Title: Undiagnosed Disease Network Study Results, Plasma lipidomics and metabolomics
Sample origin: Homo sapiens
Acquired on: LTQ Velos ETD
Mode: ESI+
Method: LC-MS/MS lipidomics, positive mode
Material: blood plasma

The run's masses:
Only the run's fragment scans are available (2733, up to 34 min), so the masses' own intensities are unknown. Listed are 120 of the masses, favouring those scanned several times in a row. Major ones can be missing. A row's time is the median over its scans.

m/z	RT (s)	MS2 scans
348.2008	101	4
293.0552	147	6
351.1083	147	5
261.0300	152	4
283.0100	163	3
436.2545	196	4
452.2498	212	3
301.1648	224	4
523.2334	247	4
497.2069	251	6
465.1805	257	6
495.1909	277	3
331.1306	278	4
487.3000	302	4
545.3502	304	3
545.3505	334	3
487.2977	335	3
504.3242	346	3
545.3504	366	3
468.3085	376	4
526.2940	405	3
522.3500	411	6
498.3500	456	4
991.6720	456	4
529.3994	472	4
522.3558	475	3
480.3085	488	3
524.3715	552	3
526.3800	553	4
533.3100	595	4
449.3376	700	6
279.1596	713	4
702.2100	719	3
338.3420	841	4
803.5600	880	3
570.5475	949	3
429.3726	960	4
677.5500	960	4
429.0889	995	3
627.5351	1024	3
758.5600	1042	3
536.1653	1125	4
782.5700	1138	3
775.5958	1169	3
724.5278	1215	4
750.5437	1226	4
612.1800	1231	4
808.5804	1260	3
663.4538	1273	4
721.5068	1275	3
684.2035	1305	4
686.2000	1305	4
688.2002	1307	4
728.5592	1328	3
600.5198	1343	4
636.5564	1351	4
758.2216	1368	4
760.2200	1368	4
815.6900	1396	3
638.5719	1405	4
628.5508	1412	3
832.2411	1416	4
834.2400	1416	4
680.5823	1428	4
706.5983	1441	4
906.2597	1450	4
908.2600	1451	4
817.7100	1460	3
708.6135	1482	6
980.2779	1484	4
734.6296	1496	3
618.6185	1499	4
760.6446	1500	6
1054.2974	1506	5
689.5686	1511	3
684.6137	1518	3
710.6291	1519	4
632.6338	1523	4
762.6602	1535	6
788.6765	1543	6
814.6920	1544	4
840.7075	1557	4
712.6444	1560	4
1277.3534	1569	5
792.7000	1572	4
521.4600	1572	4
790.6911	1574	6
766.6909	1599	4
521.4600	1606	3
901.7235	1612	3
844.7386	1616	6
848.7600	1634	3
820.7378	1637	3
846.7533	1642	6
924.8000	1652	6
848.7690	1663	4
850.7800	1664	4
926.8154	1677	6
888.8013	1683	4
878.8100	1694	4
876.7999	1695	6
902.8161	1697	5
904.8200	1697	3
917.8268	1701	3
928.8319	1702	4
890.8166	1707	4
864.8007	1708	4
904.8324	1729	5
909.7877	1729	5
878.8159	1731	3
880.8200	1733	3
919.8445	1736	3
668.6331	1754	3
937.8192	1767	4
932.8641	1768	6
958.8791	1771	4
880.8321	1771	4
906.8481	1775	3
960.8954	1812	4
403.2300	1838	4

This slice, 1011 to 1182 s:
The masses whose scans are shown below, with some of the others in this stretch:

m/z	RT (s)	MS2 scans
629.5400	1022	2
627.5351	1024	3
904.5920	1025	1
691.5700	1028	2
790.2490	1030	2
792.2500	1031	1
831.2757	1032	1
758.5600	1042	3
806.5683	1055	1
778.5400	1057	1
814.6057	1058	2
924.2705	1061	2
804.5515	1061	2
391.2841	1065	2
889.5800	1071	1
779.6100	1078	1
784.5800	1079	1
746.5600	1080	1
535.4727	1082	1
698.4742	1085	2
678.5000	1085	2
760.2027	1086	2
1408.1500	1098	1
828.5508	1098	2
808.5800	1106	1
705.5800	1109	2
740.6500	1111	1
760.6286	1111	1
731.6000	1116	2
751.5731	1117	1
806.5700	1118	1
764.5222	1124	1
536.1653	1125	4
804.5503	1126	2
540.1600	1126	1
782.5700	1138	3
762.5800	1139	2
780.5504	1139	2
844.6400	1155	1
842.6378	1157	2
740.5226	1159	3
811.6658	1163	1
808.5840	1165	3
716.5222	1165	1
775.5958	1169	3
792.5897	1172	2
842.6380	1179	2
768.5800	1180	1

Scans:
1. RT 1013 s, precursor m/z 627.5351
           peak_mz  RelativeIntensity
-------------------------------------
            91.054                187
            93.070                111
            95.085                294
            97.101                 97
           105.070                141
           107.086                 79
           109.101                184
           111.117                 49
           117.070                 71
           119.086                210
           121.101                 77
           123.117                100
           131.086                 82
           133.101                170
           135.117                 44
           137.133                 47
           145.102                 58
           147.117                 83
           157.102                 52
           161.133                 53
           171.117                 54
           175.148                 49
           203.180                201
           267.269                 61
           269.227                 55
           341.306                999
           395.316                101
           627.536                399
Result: Best ion formula, uncertain: C41H71O4+.
Assigned peaks: 627.536 C41H71O4+ precursor; 395.316 C24H43O4+; 341.306 C21H41O3+; 269.227 C20H29+; 267.269 C18H35O+; 203.180 C15H23+; 175.148 C13H19+; 171.117 C13H15+; 161.133 C12H17+; 157.102 C12H13+; 147.117 C11H15+; 145.102 C11H13+; 137.133 C10H17+; 135.117 C10H15+; 133.101 C10H13+; 131.086 C10H11+; 123.117 C9H15+; 121.101 C9H13+; 119.086 C9H11+; 117.070 C9H9+; 111.117 C8H15+; 109.101 C8H13+; 107.086 C8H11+; 105.070 C8H9+; 97.101 C7H13+; 95.085 C7H11+; 93.070 C7H9+; 91.054 C7H7+

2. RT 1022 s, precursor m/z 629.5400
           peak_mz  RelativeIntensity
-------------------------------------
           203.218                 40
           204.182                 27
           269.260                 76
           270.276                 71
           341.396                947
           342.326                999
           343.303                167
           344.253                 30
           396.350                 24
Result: Best ion formula, uncertain: C41H71O4+. What was isolated is the M+2 isotope of that ion.

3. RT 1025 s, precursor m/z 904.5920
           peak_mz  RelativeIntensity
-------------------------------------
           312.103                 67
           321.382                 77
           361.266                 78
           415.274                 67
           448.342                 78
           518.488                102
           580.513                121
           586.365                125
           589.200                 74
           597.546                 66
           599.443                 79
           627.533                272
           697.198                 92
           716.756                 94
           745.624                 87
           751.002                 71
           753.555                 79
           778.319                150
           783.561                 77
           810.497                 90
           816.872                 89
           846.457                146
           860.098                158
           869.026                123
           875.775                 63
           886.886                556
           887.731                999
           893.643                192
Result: Best ion formula, uncertain: C47H87NO13P+. Much of the strong signal is not assigned to this ion.

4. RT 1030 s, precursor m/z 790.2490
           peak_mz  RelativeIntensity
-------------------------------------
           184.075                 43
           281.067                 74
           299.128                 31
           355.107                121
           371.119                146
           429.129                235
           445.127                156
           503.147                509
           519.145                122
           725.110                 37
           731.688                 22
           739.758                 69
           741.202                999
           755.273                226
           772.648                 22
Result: Reads as siloxane background ion. This scan alone may not settle the call.

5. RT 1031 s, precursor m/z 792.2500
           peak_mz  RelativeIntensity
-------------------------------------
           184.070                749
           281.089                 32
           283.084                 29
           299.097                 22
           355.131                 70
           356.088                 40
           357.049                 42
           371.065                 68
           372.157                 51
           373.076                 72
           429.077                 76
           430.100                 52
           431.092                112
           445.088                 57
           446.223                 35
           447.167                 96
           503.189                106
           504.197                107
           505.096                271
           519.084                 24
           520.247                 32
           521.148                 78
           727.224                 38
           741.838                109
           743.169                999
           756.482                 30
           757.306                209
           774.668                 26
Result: Reads as siloxane background ion. This scan alone may not settle the call.

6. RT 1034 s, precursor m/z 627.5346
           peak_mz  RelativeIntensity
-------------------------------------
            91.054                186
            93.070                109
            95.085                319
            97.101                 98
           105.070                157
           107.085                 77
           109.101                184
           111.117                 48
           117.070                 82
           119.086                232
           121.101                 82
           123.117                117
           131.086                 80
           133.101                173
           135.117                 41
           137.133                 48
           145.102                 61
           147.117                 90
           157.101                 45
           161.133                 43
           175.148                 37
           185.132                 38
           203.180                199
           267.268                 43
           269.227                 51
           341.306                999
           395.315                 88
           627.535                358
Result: Best ion formula, uncertain: C41H71O4+.
Assigned peaks: 627.535 C41H71O4+ precursor; 395.315 C24H43O4+; 341.306 C21H41O3+; 269.227 C20H29+; 267.268 C18H35O+; 203.180 C15H23+; 161.133 C12H17+; 157.101 C12H13+; 147.117 C11H15+; 145.102 C11H13+; 137.133 C10H17+; 135.117 C10H15+; 133.101 C10H13+; 131.086 C10H11+; 123.117 C9H15+; 121.101 C9H13+; 119.086 C9H11+; 117.070 C9H9+; 111.117 C8H15+; 109.101 C8H13+; 107.085 C8H11+; 105.070 C8H9+; 97.101 C7H13+; 95.085 C7H11+; 93.070 C7H9+; 91.054 C7H7+

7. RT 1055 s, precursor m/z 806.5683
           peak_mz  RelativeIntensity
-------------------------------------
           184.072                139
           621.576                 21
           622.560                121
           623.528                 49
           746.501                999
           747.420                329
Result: Best ion formula, uncertain: C46H81NO8P+. This scan alone may not settle the call. Much of the strong signal is not assigned to this ion.

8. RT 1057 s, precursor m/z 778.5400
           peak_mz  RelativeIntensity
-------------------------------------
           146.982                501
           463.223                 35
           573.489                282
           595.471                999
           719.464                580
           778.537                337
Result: Best ion formula, uncertain: C42H78NNaO8P+. Class: Glycerophospholipids.
Assigned peaks: 778.537 C42H78NNaO8P+ precursor; 719.464 C39H69NaO8P+ (C3H9N lost); 146.982 C2H5NaO4P+

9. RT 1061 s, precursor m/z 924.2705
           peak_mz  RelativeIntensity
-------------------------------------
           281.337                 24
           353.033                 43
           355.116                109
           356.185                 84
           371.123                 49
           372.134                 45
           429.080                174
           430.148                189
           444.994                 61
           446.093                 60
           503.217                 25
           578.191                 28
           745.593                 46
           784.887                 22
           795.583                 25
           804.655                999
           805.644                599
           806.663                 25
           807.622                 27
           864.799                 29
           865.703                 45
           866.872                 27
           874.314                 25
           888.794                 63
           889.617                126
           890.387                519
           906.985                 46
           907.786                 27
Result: Reads as siloxane background ion. This scan alone may not settle the call.

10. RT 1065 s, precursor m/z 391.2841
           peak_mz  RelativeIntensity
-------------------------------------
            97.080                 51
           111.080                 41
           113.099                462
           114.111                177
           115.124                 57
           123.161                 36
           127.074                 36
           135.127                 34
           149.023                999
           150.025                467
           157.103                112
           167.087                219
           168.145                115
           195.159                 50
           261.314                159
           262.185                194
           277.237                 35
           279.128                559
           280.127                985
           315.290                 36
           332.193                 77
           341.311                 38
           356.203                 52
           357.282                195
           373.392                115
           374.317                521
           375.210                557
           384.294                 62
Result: Best ion formula, uncertain: C24H39O4+. Much of the strong signal is not assigned to this ion.

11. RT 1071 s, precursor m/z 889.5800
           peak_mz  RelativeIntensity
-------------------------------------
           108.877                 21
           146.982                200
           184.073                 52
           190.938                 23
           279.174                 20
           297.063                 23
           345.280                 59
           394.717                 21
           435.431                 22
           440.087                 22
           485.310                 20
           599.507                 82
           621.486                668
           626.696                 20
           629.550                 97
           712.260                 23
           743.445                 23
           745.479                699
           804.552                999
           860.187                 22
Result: Likely the lipid PI 38:3 (C47H85O13P, [M+H]+). This scan alone may not settle the call.
Assigned peaks: 804.552 C43H81O11P+•; 629.550 C41H73O4+; 621.486 C34H70O7P+; 599.507 C39H67O4+; 345.280 C23H37O2+

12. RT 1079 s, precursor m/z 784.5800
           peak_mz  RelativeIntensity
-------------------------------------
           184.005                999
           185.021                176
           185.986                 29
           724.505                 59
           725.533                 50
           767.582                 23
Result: Best ion formula, uncertain: C44H83NO8P+. This scan alone may not settle the call. Much of the strong signal is not assigned to this ion.

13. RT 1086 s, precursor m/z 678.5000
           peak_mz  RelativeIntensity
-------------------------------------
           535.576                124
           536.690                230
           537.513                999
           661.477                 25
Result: Reads as inorganic or metal-containing ion.

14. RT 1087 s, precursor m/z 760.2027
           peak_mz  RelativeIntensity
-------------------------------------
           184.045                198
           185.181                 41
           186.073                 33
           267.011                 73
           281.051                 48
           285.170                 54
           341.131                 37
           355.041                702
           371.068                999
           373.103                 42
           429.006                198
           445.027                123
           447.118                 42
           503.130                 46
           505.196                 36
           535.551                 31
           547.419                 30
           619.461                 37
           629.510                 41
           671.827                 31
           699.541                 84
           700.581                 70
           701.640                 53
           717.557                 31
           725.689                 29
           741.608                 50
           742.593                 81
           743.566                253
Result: Reads as siloxane background ion. This scan alone may not settle the call.

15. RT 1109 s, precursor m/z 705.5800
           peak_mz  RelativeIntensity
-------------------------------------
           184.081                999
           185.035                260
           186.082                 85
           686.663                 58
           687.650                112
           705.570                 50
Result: Best ion formula, uncertain: C40H82O7P+. This scan alone may not settle the call. Much of the strong signal is not assigned to this ion.

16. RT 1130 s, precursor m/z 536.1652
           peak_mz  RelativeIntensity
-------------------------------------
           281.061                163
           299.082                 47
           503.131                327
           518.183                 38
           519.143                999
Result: Reads as siloxane background ion. This scan alone may not settle the call.

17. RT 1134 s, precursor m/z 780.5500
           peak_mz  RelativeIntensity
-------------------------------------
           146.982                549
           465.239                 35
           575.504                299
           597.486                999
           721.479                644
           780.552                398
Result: Likely formula C42H80NO8P ([M+Na]+, ion C42H80NNaO8P+). Class: Glycerophospholipids.
Assigned peaks: 780.552 C42H80NNaO8P+ precursor; 721.479 C39H71NaO8P+ (C3H9N lost); 575.504 C37H67O4+; 146.982 C2H5NaO4P+

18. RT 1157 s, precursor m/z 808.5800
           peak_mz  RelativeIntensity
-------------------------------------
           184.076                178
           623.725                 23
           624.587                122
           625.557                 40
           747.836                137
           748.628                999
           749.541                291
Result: Best ion formula, uncertain: C46H83NO8P+. This scan alone may not settle the call. Much of the strong signal is not assigned to this ion.

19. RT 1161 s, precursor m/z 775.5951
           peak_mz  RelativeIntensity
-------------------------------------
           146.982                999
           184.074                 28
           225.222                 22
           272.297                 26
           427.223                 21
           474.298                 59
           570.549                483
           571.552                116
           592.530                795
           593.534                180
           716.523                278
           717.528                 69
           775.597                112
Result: Best ion formula, uncertain: C42H84N2O8P+. This scan alone may not settle the call.
Assigned peaks: 775.597 C42H84N2O8P+ precursor; 716.523 C39H75NO8P+ (C3H9N lost); 592.530 C37H70NO4+; 474.298 C24H45NO6P+

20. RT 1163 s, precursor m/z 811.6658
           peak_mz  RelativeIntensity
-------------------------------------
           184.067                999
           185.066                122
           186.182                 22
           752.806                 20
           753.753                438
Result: Best ion formula, uncertain: C47H92N2O6P+. This scan alone may not settle the call. Much of the strong signal is not assigned to this ion.

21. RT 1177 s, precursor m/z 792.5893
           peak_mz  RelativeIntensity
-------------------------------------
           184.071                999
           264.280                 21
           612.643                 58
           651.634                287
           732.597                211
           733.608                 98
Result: Best ion formula, uncertain: C46H83NO7P+.

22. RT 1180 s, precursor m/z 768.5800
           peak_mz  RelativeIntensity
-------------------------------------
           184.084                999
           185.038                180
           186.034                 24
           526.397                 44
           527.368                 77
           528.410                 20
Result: Best ion formula, uncertain: C44H81NO7P+. What was isolated is the M+2 isotope of that ion.

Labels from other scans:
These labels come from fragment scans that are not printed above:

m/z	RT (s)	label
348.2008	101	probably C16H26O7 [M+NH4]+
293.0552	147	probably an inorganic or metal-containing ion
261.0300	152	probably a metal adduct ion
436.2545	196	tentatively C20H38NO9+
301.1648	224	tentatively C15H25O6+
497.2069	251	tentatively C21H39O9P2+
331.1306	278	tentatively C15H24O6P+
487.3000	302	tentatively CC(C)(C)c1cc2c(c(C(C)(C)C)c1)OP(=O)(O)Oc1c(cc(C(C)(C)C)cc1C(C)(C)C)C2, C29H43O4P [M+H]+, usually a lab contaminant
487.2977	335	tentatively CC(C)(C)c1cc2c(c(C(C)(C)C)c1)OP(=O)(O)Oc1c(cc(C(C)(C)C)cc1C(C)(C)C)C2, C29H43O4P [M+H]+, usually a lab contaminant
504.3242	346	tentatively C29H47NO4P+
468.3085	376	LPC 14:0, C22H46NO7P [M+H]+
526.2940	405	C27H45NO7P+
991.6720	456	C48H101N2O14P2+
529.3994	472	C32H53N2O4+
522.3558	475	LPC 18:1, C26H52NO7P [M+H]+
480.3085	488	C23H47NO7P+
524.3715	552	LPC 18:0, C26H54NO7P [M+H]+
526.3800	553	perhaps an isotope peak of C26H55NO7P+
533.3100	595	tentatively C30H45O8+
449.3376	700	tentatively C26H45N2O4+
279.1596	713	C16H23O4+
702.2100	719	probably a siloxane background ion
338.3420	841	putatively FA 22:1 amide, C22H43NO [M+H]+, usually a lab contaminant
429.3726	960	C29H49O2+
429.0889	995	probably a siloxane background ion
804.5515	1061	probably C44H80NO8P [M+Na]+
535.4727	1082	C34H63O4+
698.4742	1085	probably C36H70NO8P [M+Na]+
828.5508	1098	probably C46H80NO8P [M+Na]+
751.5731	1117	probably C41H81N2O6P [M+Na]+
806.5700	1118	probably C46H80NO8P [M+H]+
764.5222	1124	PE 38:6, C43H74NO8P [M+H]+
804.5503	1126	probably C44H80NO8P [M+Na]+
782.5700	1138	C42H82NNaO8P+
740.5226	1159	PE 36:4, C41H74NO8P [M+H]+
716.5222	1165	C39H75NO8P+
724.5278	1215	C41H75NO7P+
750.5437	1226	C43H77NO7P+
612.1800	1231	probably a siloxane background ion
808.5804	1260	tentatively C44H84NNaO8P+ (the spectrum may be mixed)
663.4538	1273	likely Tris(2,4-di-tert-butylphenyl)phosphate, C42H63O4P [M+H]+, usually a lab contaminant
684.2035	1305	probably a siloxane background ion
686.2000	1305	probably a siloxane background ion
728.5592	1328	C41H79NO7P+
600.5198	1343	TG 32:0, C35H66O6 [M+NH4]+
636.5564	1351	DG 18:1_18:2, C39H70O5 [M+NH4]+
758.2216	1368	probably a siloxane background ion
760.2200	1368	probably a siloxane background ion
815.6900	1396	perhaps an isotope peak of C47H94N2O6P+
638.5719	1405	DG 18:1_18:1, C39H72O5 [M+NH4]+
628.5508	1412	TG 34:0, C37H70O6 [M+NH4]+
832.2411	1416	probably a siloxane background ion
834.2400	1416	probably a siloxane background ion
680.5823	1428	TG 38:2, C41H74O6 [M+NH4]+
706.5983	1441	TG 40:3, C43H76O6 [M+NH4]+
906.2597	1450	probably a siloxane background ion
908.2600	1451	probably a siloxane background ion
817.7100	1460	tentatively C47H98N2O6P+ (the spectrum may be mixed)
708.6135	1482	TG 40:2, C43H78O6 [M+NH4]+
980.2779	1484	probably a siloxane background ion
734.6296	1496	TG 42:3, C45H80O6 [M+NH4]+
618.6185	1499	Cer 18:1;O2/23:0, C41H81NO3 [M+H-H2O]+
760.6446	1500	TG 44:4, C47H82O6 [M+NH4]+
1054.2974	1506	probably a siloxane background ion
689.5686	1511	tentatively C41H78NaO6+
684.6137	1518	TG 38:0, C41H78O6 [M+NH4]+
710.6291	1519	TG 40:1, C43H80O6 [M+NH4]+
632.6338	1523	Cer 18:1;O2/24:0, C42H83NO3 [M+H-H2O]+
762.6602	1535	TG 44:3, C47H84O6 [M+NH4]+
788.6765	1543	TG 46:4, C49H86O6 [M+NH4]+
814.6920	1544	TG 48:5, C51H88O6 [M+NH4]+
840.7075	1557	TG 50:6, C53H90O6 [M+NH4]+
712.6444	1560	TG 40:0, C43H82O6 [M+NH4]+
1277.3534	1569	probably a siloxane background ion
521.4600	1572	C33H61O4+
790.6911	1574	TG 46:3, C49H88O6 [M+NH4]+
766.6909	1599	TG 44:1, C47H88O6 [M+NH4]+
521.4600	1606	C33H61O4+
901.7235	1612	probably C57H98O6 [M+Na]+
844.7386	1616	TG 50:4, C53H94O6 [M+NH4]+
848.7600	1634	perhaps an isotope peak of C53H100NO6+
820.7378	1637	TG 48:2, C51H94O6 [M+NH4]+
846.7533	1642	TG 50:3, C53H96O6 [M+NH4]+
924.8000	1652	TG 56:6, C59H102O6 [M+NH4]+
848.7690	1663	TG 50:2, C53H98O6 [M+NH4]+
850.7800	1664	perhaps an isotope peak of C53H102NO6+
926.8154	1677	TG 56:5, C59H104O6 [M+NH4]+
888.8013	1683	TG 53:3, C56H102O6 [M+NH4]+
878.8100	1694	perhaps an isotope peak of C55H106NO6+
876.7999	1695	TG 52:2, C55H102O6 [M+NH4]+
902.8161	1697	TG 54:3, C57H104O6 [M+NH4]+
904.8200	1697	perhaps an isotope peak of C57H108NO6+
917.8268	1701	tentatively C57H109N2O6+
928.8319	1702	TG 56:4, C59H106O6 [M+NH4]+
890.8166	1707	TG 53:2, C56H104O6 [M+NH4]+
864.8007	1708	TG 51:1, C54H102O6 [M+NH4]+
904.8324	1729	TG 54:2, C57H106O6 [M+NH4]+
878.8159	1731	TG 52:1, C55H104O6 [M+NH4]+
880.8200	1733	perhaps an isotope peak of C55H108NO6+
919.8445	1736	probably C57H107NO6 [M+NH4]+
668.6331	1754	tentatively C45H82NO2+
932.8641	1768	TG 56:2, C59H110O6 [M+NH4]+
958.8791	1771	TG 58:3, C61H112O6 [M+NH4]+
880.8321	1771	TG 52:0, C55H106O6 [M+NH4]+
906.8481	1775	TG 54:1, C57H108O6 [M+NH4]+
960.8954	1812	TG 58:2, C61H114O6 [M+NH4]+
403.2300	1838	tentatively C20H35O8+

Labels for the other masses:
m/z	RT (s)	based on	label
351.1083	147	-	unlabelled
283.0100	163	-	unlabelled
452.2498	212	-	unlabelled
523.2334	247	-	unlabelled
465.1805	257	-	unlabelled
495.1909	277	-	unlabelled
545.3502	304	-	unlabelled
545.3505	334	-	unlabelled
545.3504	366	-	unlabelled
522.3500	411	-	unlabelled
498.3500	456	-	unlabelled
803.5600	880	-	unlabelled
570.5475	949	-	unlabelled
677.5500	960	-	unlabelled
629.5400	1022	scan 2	perhaps an isotope peak of C41H71O4+
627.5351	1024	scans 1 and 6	tentatively C41H71O4+
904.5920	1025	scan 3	tentatively C47H87NO13P+ (the spectrum may be mixed)
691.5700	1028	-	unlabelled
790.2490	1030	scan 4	probably a siloxane background ion
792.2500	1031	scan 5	probably a siloxane background ion
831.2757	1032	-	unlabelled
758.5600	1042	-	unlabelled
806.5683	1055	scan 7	tentatively C46H81NO8P+ (the spectrum may be mixed)
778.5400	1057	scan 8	tentatively C42H78NNaO8P+
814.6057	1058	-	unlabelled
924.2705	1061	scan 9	probably a siloxane background ion
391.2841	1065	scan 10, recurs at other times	tentatively C24H39O4+ (the spectrum may be mixed) (perhaps background, or a peak's tail)
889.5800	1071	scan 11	likely PI 38:3, C47H85O13P [M+H]+
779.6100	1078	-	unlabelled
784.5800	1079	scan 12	tentatively C44H83NO8P+ (the spectrum may be mixed)
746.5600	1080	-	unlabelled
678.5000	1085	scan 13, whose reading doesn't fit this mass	unlabelled
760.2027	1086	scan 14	probably a siloxane background ion
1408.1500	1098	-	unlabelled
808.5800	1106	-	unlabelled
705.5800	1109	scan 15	tentatively C40H82O7P+ (the spectrum may be mixed)
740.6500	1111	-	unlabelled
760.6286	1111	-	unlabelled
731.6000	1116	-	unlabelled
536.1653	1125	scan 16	probably a siloxane background ion
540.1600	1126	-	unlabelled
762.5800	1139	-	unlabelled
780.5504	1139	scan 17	probably C42H80NO8P [M+Na]+
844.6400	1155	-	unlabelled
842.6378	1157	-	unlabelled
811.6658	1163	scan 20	tentatively C47H92N2O6P+ (the spectrum may be mixed)
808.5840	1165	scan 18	tentatively C46H83NO8P+ (the spectrum may be mixed)
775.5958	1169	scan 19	tentatively C42H84N2O8P+
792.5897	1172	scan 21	tentatively C46H83NO7P+
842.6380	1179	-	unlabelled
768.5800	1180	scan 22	perhaps an isotope peak of C44H81NO7P+
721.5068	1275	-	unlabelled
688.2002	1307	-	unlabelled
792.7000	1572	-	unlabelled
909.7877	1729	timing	probably [M+Na]+ of the molecule that gives 904.8324 (TG 54:2)
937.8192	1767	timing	probably [M+Na]+ of the molecule that gives 932.8641 (TG 56:2)

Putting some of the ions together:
- At 1729 s, 2 masses probably come from one molecule, TG 54:2 (C57H106O6): 904.8324 [M+NH4]+ and 909.7877 [M+Na]+.
- At 1768 s, 2 masses probably come from one molecule, TG 56:2 (C59H110O6): 932.8641 [M+NH4]+ and 937.8192 [M+Na]+.